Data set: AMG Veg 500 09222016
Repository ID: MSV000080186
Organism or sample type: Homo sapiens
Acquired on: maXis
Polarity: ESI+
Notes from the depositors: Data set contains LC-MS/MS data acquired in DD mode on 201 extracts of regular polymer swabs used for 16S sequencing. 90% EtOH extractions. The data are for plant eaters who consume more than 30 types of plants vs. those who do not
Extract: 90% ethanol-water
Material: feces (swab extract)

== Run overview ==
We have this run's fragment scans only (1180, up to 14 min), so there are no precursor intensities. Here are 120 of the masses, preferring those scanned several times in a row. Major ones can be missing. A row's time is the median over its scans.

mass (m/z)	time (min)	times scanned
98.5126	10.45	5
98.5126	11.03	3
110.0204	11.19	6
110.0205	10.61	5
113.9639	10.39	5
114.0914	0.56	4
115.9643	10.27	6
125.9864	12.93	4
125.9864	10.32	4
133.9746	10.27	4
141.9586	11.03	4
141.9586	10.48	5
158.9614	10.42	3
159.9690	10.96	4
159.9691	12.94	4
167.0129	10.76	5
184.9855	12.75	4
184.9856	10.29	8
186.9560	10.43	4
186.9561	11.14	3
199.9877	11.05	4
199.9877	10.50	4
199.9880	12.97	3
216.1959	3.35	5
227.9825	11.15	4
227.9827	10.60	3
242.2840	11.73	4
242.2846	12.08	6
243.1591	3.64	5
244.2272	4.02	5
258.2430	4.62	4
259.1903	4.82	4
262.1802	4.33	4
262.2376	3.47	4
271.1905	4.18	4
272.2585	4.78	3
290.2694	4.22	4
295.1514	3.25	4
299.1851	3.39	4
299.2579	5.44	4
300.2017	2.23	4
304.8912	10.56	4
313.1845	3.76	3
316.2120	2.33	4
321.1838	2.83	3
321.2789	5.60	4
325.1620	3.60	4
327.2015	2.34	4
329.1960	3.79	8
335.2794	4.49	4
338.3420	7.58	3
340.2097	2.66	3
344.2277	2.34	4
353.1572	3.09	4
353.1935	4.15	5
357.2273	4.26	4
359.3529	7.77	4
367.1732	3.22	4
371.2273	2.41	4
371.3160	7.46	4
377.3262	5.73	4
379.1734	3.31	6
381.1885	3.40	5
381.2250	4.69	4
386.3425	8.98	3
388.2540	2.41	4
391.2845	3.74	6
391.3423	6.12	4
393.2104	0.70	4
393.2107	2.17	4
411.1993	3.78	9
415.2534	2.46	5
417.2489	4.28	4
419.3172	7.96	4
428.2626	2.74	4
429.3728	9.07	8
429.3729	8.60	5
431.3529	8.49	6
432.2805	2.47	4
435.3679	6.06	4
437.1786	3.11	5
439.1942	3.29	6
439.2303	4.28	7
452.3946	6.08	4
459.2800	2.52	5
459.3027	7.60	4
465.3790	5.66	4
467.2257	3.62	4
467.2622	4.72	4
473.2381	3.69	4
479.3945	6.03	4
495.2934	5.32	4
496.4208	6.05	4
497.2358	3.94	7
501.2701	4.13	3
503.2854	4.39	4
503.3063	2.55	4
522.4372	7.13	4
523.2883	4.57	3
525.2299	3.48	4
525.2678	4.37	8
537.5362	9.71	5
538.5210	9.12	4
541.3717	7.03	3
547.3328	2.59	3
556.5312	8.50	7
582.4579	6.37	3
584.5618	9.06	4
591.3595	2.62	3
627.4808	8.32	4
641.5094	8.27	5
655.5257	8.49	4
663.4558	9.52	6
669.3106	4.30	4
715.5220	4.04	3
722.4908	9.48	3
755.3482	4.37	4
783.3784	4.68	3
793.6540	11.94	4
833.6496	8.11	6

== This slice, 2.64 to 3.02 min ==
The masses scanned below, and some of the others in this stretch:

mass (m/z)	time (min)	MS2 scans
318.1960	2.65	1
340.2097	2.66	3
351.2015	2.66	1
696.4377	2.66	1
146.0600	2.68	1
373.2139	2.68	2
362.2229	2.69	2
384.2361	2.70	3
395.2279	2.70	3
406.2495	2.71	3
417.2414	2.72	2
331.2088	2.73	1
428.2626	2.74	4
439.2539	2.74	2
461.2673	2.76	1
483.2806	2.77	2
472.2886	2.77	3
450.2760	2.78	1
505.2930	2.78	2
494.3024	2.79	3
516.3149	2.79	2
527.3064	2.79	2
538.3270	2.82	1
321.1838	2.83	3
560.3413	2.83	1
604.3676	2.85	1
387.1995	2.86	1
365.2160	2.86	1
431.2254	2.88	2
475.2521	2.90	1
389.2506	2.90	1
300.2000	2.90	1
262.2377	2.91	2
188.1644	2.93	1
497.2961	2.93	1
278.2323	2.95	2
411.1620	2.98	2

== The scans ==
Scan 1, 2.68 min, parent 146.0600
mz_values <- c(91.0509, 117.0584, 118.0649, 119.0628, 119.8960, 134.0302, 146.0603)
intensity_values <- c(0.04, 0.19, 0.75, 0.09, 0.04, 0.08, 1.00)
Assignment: Composition C9H8NO+; not identified further. This scan alone may not settle the call. (p = 0.98).
Assigned peaks:
m/z 118.0649 C8H8N+ (CO lost)
m/z 146.0603 precursor

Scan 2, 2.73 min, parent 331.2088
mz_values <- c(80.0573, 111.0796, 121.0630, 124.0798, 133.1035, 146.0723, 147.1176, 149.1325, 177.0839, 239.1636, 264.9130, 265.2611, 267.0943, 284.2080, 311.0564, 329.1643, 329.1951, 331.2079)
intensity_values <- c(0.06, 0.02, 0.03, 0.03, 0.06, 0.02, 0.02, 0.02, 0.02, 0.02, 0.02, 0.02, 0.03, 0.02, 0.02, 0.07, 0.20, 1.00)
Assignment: Fragments with one fitting formula: 149.1325 C11H17+, 147.1176 C11H15+. No formula scored well. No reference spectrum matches.

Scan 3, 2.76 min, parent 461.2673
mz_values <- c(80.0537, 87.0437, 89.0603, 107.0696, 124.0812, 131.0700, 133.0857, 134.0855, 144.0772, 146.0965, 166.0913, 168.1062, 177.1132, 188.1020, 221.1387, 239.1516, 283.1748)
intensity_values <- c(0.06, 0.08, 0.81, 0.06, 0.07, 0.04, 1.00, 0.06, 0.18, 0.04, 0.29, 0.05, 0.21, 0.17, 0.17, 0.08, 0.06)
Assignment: Fragments with one fitting formula: 107.0696 C4H11O3+, 89.0603 C4H9O2+, 87.0437 C4H7O2+. No formula scored well. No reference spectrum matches.

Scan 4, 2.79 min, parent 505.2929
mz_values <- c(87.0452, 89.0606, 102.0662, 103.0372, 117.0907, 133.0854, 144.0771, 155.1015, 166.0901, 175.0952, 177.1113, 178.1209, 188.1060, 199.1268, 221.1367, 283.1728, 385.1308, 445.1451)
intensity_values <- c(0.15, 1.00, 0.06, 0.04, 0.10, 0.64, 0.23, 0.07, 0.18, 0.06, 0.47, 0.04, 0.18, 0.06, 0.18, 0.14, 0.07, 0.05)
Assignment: Fragments with one fitting formula: 102.0662 C3H8N3O+, 89.0606 C4H9O2+. No formula scored well. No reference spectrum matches.

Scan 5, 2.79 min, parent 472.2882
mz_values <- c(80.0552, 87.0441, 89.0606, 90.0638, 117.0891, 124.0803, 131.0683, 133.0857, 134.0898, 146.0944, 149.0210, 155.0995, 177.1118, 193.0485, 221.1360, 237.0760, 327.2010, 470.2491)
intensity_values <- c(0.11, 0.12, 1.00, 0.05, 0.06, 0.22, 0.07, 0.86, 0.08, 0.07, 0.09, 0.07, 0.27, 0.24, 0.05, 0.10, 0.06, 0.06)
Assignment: Fragments with one fitting formula: 89.0606 C4H9O2+, 87.0441 C4H7O2+. No formula scored well. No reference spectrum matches.

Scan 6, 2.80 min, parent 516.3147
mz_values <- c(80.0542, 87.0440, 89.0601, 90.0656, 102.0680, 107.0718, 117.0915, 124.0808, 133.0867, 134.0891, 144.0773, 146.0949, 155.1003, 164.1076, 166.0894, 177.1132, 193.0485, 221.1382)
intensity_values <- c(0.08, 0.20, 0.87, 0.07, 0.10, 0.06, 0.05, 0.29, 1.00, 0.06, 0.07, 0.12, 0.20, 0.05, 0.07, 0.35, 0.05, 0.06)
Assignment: Fragments with one fitting formula: 133.0867 C6H13O3+, 89.0601 C4H9O2+, 87.0440 C4H7O2+. No formula scored well. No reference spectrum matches.

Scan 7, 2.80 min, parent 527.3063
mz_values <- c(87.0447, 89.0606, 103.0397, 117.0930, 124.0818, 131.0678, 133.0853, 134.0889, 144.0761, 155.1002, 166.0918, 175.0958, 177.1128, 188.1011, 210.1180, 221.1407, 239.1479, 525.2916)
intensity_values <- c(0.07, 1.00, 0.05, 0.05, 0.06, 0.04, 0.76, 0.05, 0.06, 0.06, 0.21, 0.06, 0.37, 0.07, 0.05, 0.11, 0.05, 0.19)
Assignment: Fragments with one fitting formula: 144.0761 C5H10N3O2+, 103.0397 C4H7O3+, 89.0606 C4H9O2+, 87.0447 C4H7O2+. No formula scored well. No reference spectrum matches.

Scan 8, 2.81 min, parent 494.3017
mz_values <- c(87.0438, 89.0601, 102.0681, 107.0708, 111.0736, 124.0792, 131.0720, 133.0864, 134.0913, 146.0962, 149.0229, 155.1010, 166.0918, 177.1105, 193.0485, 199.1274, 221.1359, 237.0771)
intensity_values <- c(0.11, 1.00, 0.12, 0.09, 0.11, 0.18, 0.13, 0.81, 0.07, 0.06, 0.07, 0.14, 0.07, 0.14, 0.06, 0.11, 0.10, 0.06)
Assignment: Fragments with one fitting formula: 146.0962 C10H12N+, 133.0864 C6H13O3+, 107.0708 C4H11O3+, 89.0601 C4H9O2+, 87.0438 C4H7O2+. No formula scored well. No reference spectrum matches.

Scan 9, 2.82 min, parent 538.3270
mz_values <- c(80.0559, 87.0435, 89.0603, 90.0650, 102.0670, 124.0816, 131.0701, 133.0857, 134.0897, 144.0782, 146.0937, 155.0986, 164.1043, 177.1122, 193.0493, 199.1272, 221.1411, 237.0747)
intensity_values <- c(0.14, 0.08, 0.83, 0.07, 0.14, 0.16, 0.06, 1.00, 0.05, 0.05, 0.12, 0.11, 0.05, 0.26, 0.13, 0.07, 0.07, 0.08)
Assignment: Fragments with one fitting formula: 89.0603 C4H9O2+, 87.0435 C4H7O2+. No formula scored well. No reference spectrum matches.

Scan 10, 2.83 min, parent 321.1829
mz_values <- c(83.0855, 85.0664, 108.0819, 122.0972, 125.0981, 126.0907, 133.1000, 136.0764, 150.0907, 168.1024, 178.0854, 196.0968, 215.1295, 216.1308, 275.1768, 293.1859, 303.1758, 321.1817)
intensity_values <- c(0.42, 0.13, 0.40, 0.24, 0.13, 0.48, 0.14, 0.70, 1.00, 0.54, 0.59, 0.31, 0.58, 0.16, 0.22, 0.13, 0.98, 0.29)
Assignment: Likely formula C17H24N2O4 ([M+H]+, ion C17H25N2O4+). This scan alone may not settle the call. (p = 0.73).
Assigned peaks:
m/z 83.0855 C6H11+
m/z 108.0819 C7H10N+
m/z 122.0972 C8H12N+
m/z 126.0907 C7H12NO+
m/z 136.0764 C8H10NO+
m/z 150.0907 C9H12NO+
m/z 168.1024 C9H14NO2+
m/z 178.0854 C10H12NO2+
m/z 196.0968 C10H14NO3+
m/z 215.1295 C14H17NO+•
m/z 275.1768 C16H23N2O2+ (CH2O2 lost)
m/z 293.1859 C16H25N2O3+ (CO lost)
m/z 321.1817 precursor

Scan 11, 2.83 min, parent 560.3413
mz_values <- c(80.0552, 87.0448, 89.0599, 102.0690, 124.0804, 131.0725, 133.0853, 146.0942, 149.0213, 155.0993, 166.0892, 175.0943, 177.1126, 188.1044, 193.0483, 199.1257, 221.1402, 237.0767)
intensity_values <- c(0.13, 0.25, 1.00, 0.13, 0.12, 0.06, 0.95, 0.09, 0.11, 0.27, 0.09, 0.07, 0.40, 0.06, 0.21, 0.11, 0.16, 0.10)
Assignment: Fragments with one fitting formula: 89.0599 C4H9O2+, 87.0448 C4H7O2+. No formula scored well. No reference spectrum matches.

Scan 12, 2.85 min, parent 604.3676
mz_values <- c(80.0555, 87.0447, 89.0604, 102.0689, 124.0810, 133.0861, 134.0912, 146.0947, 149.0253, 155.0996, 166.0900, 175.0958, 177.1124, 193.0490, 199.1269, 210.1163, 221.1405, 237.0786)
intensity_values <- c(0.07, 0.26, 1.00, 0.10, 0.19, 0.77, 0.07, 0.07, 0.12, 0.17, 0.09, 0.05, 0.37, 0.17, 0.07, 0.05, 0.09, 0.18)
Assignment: Fragments with one fitting formula: 89.0604 C4H9O2+, 87.0447 C4H7O2+. No formula scored well. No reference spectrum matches.

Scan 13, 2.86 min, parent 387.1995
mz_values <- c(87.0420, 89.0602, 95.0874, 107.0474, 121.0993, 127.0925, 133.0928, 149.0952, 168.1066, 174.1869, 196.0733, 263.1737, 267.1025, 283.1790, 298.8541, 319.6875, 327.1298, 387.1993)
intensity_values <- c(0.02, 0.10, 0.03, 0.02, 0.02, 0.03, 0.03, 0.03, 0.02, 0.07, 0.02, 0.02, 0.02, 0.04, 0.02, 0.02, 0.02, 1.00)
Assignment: Composition C17H32NaO8+; not identified further. Another ion of the same compound would help confirm this.

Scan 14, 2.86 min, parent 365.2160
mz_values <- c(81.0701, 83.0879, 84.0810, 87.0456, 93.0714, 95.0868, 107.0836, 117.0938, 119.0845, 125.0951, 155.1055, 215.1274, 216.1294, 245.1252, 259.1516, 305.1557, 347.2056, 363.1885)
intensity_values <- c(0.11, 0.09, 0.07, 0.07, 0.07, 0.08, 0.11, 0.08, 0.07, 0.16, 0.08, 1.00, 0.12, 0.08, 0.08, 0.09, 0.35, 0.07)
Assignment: Likely formula C17H32O8 ([M+H]+, ion C17H33O8+). This scan alone may not settle the call. (p = 0.90).
Assigned peaks:
m/z 81.0701 C6H9+
m/z 215.1274 C11H19O4+
m/z 347.2056 C17H31O7+ (H2O lost)

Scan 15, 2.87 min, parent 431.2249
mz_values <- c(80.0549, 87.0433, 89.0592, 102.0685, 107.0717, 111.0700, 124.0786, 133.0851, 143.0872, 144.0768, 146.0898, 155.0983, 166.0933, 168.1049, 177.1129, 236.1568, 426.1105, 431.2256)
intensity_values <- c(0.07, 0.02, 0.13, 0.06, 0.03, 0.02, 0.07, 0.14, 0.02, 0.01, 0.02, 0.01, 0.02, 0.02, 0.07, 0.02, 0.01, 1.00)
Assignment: Likely formula C19H36O9 ([M+Na]+, ion C19H36NaO9+). Another ion of the same compound would help confirm this. (p = 0.87).
Assigned peaks:
m/z 87.0433 C4H7O2+
m/z 89.0592 C4H9O2+
m/z 133.0851 C6H13O3+
m/z 177.1129 C8H17O4+
m/z 236.1568 C18H20+•
m/z 431.2256 precursor

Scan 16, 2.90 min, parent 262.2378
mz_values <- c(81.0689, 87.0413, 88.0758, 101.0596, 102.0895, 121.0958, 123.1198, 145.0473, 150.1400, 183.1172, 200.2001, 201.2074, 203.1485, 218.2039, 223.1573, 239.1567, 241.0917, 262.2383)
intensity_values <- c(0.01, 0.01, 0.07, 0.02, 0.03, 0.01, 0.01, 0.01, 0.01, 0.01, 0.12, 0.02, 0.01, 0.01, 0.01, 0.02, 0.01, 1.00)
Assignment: Likely formula C14H31NO3 ([M+H]+, ion C14H32NO3+). (p = 0.79).
Assigned peaks:
m/z 88.0758 C4H10NO+
m/z 101.0596 C5H9O2+
m/z 200.2001 C12H26NO+ (C2H6O2 lost)
m/z 262.2383 precursor

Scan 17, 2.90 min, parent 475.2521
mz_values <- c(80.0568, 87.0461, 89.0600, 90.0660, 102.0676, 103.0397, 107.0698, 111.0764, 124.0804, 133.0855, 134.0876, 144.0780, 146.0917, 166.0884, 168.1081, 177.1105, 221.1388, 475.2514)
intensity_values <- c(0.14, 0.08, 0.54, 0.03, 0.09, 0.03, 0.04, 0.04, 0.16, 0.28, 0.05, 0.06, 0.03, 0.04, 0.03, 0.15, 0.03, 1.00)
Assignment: Fragments with one fitting formula: 146.0917 C5H12N3O2+, 107.0698 C4H11O3+, 103.0397 C4H7O3+, 89.0600 C4H9O2+. No formula scored well. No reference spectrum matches.

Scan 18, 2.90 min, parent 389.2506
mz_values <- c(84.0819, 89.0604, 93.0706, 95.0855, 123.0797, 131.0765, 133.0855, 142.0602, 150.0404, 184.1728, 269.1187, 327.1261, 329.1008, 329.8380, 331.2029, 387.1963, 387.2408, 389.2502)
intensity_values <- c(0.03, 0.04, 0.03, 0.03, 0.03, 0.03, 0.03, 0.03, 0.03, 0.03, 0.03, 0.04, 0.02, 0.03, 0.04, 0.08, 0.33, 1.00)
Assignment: Fragments with one fitting formula: 95.0855 C7H11+, 93.0706 C7H9+, 89.0604 C4H9O2+. No formula scored well. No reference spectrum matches.

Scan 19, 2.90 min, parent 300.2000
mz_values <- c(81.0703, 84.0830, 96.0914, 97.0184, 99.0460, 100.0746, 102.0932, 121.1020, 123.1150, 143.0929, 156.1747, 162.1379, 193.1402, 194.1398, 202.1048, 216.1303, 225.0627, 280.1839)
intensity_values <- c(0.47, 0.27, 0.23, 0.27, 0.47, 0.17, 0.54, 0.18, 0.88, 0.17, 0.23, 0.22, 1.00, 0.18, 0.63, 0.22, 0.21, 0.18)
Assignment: Fragments with one fitting formula: 156.1747 C10H22N+, 121.1020 C9H13+, 81.0703 C6H9+. No formula scored well. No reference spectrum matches.

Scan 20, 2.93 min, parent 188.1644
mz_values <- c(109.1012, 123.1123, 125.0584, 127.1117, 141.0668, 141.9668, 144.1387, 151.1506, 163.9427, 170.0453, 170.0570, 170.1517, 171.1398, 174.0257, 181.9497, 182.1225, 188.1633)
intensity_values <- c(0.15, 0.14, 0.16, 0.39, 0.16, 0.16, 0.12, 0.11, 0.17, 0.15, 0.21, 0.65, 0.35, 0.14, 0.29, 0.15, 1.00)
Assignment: Likely formula C10H21NO2 ([M+H]+, ion C10H22NO2+).

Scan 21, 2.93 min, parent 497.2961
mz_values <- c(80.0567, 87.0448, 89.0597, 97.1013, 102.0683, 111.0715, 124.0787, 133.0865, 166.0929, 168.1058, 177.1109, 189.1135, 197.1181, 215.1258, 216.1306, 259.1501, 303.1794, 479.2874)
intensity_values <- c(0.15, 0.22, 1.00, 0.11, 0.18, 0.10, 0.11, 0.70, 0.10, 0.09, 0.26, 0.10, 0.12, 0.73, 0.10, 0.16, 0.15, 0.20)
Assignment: Likely formula C23H44O11 ([M+H]+, ion C23H45O11+). This scan alone may not settle the call. (p = 0.74).
Assigned peaks:
m/z 87.0448 C4H7O2+
m/z 89.0597 C4H9O2+
m/z 97.1013 C7H13+
m/z 133.0865 C6H13O3+
m/z 197.1181 C11H17O3+
m/z 303.1794 C15H27O6+
m/z 479.2874 C23H43O10+ (H2O lost)

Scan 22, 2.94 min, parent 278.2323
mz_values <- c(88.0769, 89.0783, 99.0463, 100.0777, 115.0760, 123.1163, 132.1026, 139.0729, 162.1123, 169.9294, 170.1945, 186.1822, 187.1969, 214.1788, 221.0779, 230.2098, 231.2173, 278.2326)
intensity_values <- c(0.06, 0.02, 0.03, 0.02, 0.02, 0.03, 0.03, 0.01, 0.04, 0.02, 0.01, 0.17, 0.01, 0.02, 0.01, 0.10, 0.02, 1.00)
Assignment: Ion formula probably C14H32NO4+. This scan alone may not settle the call.

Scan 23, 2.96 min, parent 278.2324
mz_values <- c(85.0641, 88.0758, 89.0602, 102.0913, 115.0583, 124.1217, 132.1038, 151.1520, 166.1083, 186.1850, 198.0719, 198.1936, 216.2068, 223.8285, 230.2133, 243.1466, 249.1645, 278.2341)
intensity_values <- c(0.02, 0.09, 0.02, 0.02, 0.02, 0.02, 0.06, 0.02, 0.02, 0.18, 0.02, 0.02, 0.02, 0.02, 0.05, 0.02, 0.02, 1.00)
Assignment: Ion formula probably C14H32NO4+.

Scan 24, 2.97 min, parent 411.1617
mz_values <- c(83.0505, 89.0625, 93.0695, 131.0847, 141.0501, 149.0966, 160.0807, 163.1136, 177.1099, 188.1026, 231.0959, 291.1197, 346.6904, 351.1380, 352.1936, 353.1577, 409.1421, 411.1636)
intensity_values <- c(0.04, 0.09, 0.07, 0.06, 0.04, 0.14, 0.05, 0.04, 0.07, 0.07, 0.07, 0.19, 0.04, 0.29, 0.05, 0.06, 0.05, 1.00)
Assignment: Ion formula probably C18H28NaO9+.

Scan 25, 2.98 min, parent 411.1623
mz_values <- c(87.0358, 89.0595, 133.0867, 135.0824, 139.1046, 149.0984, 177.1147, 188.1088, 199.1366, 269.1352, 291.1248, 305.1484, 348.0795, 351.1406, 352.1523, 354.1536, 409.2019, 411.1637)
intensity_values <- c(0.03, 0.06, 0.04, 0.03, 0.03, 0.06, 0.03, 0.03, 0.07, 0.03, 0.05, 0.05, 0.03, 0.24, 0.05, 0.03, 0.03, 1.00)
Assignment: Ion formula probably C18H28NaO9+. This scan alone may not settle the call.

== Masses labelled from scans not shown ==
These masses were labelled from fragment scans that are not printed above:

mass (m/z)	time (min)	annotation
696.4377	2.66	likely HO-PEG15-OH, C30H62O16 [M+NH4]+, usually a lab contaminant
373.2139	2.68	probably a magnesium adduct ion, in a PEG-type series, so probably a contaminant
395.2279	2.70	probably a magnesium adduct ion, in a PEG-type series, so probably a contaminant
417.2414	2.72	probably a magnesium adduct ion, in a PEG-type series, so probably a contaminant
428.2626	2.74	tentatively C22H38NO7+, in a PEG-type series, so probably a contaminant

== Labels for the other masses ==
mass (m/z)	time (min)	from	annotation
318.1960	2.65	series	probably a PEG-type polymer or detergent, one of a series with steps of C2H4O
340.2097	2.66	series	probably a PEG-type polymer or detergent, one of a series with steps of C2H4O
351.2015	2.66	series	probably a PEG-type polymer or detergent, one of a series with steps of C2H4O
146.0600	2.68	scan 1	probably C9H8NO+
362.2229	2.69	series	probably a PEG-type polymer or detergent, one of a series with steps of C2H4O
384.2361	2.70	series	probably a PEG-type polymer or detergent, one of a series with steps of C2H4O
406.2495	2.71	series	probably a PEG-type polymer or detergent, one of a series with steps of C2H4O
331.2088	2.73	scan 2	unassigned
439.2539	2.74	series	probably a PEG-type polymer or detergent, one of a series with steps of C2H4O
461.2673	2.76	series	probably a PEG-type polymer or detergent, one of a series with steps of C2H4O
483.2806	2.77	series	probably a PEG-type polymer or detergent, one of a series with steps of C2H4O
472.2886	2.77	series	probably a PEG-type polymer or detergent, one of a series with steps of C2H4O
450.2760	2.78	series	probably a PEG-type polymer or detergent, one of a series with steps of C2H4O
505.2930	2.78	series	probably a PEG-type polymer or detergent, one of a series with steps of C2H4O
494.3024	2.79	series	probably a PEG-type polymer or detergent, one of a series with steps of C2H4O
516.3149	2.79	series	probably a PEG-type polymer or detergent, one of a series with steps of C2H4O
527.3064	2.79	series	probably a PEG-type polymer or detergent, one of a series with steps of C2H4O
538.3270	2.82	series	probably a PEG-type polymer or detergent, one of a series with steps of C2H4O
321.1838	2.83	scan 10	probably C17H24N2O4 [M+H]+
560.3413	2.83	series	probably a PEG-type polymer or detergent, one of a series with steps of C2H4O
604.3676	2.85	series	probably a PEG-type polymer or detergent, one of a series with steps of C2H4O
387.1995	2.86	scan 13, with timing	probably [M+Na]+ of the molecule that gives 365.2160 (C17H32O8)
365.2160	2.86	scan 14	probably C17H32O8 [M+H]+
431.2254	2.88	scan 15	probably C19H36O9 [M+Na]+
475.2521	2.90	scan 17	unassigned
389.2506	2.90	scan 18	unassigned
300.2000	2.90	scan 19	unassigned
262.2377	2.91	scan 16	probably C14H31NO3 [M+H]+
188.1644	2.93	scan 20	probably C10H21NO2 [M+H]+
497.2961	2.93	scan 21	probably C23H44O11 [M+H]+
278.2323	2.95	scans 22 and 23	tentatively C14H32NO4+
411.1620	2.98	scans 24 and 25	tentatively C18H28NaO9+

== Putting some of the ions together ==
- At 2.86 min, 2 masses probably come from one molecule, C17H32O8: 365.2160 [M+H]+ and 387.1995 [M+Na]+.